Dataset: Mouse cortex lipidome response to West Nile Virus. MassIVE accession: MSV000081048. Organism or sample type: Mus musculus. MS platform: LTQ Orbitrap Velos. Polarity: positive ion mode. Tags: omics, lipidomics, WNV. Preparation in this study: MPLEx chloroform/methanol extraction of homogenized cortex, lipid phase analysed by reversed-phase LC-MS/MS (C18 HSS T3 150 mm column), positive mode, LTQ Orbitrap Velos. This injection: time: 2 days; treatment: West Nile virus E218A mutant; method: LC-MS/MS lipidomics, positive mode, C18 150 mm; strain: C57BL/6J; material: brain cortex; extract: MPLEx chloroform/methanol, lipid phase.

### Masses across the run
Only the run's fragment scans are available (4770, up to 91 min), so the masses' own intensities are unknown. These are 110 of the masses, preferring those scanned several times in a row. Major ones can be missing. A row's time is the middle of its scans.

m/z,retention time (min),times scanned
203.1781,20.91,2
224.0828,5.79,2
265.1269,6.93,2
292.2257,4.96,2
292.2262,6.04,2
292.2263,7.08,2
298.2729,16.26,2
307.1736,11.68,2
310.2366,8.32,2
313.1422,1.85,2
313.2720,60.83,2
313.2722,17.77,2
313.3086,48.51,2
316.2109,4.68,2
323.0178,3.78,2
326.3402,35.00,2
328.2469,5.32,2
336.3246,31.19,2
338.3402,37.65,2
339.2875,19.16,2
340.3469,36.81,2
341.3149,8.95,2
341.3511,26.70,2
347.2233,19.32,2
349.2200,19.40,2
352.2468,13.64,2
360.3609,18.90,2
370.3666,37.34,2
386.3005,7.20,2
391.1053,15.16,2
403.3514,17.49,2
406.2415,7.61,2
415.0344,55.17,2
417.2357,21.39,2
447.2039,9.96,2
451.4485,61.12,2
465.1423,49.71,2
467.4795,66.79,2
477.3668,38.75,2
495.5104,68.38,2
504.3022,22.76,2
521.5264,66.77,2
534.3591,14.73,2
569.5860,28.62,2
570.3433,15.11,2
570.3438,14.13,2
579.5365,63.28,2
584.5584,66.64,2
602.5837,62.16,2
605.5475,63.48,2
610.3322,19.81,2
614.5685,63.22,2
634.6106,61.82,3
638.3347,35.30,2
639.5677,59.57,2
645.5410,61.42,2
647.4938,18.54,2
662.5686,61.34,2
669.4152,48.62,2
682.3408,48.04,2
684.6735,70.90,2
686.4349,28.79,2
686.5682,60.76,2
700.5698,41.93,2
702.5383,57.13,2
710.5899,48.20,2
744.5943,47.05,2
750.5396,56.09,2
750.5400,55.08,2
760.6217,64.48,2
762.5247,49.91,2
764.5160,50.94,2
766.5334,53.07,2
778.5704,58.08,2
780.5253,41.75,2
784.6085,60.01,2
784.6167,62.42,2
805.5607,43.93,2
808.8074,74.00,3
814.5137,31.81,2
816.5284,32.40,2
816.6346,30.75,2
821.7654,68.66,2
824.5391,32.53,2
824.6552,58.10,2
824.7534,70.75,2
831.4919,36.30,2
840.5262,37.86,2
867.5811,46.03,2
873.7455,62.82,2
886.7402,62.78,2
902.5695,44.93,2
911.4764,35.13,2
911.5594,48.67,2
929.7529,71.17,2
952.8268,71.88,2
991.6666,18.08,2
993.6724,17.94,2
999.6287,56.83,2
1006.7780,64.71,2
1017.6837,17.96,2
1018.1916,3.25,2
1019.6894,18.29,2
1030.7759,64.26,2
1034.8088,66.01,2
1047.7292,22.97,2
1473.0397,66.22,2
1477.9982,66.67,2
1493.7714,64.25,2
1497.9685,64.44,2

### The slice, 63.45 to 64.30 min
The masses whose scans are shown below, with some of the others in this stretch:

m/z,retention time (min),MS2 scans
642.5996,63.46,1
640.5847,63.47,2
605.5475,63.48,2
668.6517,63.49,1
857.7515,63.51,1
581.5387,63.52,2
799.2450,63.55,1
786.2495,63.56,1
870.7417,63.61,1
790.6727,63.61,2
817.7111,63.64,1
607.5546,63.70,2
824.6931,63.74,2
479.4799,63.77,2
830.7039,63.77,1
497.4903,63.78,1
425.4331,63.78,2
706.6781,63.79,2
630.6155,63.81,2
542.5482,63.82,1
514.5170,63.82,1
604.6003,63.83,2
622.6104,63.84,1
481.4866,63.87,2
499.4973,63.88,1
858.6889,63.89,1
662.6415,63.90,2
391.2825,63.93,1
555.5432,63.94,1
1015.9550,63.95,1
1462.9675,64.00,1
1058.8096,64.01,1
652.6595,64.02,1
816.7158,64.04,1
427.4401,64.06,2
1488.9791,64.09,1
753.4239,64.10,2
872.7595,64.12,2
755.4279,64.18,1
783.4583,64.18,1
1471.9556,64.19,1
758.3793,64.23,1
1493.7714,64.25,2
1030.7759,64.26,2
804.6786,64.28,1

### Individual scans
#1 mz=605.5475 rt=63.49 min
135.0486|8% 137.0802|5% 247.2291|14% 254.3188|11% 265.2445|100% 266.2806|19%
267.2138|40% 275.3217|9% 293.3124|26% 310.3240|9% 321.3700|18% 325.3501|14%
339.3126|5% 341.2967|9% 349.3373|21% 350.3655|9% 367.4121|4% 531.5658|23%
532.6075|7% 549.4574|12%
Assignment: Composition C39H73O4+; not identified further. A better scan would help confirm this.

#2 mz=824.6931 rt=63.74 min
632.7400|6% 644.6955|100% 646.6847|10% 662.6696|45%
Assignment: Composition C49H94NO8+; not identified further. A better scan would help confirm this.

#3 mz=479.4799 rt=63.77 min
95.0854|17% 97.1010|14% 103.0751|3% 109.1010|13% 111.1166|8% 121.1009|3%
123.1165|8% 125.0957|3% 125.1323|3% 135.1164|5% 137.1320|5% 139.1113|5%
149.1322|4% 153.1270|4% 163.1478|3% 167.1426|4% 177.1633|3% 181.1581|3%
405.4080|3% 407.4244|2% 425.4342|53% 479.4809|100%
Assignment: Tentative composition C32H63O2+. (p = 0.58).
Fragment ions:
95.0854 = C7H11+
97.1010 = C7H13+
103.0751 = C5H11O2+
109.1010 = C8H13+
111.1166 = C8H15+
121.1009 = C9H13+
123.1165 = C9H15+
125.0957 = C8H13O+
125.1323 = C9H17+
135.1164 = C10H15+
137.1320 = C10H17+
139.1113 = C9H15O+
149.1322 = C11H17+
153.1270 = C10H17O+
163.1478 = C12H19+
167.1426 = C11H19O+
177.1633 = C13H21+
181.1581 = C12H21O+
405.4080 = C28H53O+ (loss of C4H10O)
407.4244 = C28H55O+ (loss of C4H8O)
425.4342 = C28H57O2+ (loss of C4H6)
479.4809 = C32H63O2+ (precursor)

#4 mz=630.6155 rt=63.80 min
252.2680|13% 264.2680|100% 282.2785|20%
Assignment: Tentatively the lipid Cer 42:2;O2 (C42H81NO3, [M+H-H2O]+). (p = 0.51).
Fragment ions:
252.2680 = C17H34N+
264.2680 = C18H34N+
282.2785 = C18H36NO+

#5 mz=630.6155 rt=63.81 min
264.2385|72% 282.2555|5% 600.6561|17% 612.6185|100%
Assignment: Composition C42H80NO2+; not identified further. A better scan would help confirm this. Much of the strong signal is not assigned to this ion.

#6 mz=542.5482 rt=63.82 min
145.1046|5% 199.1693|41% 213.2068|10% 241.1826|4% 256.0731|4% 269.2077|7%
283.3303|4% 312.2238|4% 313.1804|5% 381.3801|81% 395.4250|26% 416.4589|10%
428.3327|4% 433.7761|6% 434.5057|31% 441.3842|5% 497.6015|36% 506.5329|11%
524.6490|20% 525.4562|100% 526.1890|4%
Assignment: Tentative composition C34H72NO3+. Much of the strong signal is not assigned to this ion.

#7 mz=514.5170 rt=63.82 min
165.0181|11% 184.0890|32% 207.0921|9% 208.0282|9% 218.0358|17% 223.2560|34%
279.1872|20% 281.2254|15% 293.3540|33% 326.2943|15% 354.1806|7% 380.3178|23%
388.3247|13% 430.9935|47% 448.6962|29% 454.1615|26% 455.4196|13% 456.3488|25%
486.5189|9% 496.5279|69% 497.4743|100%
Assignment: Tentative composition C32H68NO3+. A better scan would help confirm this.

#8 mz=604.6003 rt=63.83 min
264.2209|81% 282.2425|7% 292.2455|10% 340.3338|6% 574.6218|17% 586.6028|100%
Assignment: Composition C40H78NO2+; not identified further. A better scan would help confirm this. Much of the strong signal is not assigned to this ion.

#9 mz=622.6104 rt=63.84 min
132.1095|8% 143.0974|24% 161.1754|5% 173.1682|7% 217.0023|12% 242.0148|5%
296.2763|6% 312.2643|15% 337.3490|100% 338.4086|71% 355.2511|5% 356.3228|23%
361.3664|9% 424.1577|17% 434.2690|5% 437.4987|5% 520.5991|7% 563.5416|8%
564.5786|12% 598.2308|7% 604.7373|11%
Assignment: Tentative composition C40H80NO3+. A better scan would help confirm this.

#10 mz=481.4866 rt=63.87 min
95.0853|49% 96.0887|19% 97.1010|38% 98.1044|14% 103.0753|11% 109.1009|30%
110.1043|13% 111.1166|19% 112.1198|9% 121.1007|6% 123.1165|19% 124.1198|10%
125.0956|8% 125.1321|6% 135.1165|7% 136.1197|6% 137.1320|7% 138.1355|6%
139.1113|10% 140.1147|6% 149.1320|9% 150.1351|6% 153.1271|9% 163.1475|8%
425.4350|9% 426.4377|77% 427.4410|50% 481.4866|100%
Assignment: Small ions: 163.1475 C12H19+, 153.1271 C10H17O+, 149.1320 C11H17+, 139.1113 C9H15O+, 137.1320 C10H17+, 135.1165 C10H15+, 125.1321 C9H17+, 123.1165 C9H15+, 121.1007 C9H13+, 111.1166 C8H15+, 109.1009 C8H13+, 103.0753 C5H11O2+, 97.1010 C7H13+, 95.0853 C7H11+. No confident formula. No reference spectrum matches.

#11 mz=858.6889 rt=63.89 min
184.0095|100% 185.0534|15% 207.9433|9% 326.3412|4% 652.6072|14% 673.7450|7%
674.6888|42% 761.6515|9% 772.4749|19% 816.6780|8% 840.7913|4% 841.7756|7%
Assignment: Tentative composition C49H97NO8P+. A better scan would help confirm this.

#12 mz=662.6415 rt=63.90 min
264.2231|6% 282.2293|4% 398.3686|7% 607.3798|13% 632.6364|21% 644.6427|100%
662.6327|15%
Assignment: Composition C43H84NO3+; not identified further. A better scan would help confirm this. Much of the strong signal is not assigned to this ion.

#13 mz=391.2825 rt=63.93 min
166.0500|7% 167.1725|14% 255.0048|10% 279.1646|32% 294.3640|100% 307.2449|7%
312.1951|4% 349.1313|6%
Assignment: Tentative composition C24H39O4+. A better scan would help confirm this. Much of the strong signal is not assigned to this ion.

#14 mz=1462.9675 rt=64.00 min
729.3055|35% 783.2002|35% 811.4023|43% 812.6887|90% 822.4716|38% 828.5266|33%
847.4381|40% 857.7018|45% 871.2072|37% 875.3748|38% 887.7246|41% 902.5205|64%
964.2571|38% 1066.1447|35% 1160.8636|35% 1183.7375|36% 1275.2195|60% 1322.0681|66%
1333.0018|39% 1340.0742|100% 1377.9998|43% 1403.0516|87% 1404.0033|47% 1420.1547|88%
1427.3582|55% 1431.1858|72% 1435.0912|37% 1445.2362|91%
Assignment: Tentative composition C81H142NO17P2+. Much of the strong signal is not assigned to this ion.

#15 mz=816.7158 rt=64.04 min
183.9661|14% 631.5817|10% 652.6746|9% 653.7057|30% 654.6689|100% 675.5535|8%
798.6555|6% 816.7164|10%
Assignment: Tentative composition C48H96NO8+. The selected precursor is its M+2 isotope peak. (p = 0.60)

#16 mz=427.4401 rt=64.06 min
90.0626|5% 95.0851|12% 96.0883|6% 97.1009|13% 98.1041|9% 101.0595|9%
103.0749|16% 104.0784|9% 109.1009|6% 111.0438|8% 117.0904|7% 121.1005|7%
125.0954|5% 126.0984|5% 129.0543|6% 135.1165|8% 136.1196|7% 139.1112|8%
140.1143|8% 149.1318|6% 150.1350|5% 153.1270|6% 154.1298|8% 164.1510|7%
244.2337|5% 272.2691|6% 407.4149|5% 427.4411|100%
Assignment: Small ions: 153.1270 C10H17O+, 149.1318 C11H17+, 135.1165 C10H15+, 129.0543 C6H9O3+, 121.1005 C9H13+, 111.0438 C6H7O2+, 109.1009 C8H13+, 101.0595 C5H9O2+, 97.1009 C7H13+, 95.0851 C7H11+. No confident formula. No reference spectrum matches.

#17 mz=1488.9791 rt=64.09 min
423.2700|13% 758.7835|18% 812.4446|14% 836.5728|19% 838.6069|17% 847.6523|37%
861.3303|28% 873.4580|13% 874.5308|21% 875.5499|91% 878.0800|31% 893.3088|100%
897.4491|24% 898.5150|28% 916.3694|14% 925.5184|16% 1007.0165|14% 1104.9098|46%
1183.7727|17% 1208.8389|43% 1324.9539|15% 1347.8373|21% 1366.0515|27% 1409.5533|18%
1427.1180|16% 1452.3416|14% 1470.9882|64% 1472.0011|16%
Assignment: Tentative composition C83H144NO17P2+. A better scan would help confirm this. Much of the strong signal is not assigned to this ion.

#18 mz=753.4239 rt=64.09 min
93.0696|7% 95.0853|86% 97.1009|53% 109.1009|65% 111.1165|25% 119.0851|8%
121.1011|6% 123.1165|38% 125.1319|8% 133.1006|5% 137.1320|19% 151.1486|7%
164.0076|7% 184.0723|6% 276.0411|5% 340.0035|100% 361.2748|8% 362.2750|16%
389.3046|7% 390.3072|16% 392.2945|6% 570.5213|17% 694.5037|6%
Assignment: Small ions: 151.1486 C11H19+, 137.1320 C10H17+, 125.1319 C9H17+, 123.1165 C9H15+, 121.1011 C9H13+, 119.0851 C9H11+, 111.1165 C8H15+, 109.1009 C8H13+, 97.1009 C7H13+, 95.0853 C7H11+, 93.0696 C7H9+. No confident formula. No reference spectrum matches.

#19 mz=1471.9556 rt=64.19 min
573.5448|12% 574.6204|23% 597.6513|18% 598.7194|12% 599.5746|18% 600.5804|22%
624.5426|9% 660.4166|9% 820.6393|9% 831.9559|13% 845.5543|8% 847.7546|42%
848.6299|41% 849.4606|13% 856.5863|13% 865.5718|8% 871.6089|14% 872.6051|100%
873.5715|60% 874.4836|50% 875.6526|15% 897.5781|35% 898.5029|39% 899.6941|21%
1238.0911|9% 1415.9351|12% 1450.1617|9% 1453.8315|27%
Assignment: Tentative composition C81H142NaO17P2+. A better scan would help confirm this. Much of the strong signal is not assigned to this ion.

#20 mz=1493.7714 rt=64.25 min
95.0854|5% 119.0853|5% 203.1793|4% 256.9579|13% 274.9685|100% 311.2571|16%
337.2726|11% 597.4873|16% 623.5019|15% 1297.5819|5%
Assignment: Small ions: 119.0853 C9H11+, 95.0854 C7H11+. No confident formula. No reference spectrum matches.

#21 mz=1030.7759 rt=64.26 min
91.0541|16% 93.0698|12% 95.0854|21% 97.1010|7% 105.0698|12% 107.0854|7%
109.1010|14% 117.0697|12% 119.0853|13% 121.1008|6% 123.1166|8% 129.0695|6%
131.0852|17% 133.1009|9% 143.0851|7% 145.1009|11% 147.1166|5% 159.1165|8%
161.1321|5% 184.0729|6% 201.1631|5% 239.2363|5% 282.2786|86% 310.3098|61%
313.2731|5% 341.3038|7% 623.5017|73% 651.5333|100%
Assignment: Tentative composition C61H109NO9P+. A better scan would help confirm this. (p = 0.70).
Candidates for C61H108NO9P [M+H]+, with the chance of each:
6% CCC=CCC=CCC=CCCCCCCCCCC(=O)OCC(COP(=O)(O)OCCNC(=O)CCCCCCCCCCCCCCC)OC(=O)CCCCCCCCCC=CCC=CCC=CCC
3% CCC=CCC=CCC=CCC=CCC=CCC=CCCCCCCCCCCCCCCCCC(=O)OCC(COP(=O)(O)OCCNC(=O)CCCCCCCCCCCCCCC)OC(=O)CCC
3% CCC=CCC=CCC=CCCCCCCCCCC(=O)OC(COC(=O)CCCCCCC=CCC=CCC=CCCCCC)COP(=O)(O)OCCNC(=O)CCCCCCCCCCCCCCC
88% not listed
Fragment ions:
91.0541 = C7H7+
93.0698 = C7H9+
95.0854 = C7H11+
97.1010 = C7H13+
105.0698 = C8H9+
107.0854 = C8H11+
109.1010 = C8H13+
117.0697 = C9H9+
119.0853 = C9H11+
121.1008 = C9H13+
123.1166 = C9H15+
129.0695 = C10H9+
131.0852 = C10H11+
133.1009 = C10H13+
143.0851 = C11H11+
145.1009 = C11H13+
147.1166 = C11H15+
159.1165 = C12H15+
161.1321 = C12H17+
184.0729 = C5H15NO4P+
201.1631 = C15H21+
239.2363 = C16H31O+
282.2786 = C18H36NO+
310.3098 = C20H40NO+
313.2731 = C19H37O3+
341.3038 = C21H41O3+

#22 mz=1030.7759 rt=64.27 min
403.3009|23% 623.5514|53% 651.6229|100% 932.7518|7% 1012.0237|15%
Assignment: Tentative composition C61H109NO9P+. A better scan would help confirm this.

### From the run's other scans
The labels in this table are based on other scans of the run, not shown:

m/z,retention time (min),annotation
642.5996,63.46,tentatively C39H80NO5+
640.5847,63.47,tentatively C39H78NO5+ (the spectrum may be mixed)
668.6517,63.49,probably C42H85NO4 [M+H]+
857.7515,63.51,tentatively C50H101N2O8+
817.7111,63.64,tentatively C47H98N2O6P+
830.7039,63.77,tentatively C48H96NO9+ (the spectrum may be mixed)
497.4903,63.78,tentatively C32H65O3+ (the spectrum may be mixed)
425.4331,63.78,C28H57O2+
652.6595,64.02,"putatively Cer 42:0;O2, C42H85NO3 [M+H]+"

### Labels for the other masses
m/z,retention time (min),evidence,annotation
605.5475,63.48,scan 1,probably C39H73O4+
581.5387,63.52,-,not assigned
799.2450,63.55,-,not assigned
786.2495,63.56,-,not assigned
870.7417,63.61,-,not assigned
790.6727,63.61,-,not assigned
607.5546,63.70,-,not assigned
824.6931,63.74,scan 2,probably C49H94NO8+
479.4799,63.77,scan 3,tentatively C32H63O2+
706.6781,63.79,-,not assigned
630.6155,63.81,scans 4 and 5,"tentatively Cer 42:2;O2, C42H81NO3 [M+H-H2O]+"
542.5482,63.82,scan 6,tentatively C34H72NO3+ (the spectrum may be mixed)
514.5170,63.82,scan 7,tentatively C32H68NO3+
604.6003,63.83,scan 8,probably C40H78NO2+ (the spectrum may be mixed)
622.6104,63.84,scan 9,tentatively C40H80NO3+
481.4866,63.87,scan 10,not assigned
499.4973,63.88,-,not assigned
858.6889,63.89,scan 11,tentatively C49H97NO8P+
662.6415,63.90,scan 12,probably C43H84NO3+ (the spectrum may be mixed)
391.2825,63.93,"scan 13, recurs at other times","tentatively C24H39O4+ (the spectrum may be mixed) (perhaps background, or a peak's tail)"
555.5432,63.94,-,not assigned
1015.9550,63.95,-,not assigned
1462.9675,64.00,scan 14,tentatively C81H142NO17P2+ (the spectrum may be mixed)
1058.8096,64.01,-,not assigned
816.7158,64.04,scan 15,perhaps an isotope peak of C48H96NO8+
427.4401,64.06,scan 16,not assigned
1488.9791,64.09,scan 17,tentatively C83H144NO17P2+ (the spectrum may be mixed)
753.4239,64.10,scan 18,not assigned
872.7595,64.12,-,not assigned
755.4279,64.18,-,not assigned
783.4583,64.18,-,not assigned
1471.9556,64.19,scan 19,tentatively C81H142NaO17P2+ (the spectrum may be mixed)
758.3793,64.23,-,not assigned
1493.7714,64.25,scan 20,not assigned
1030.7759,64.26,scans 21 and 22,tentatively C61H109NO9P+
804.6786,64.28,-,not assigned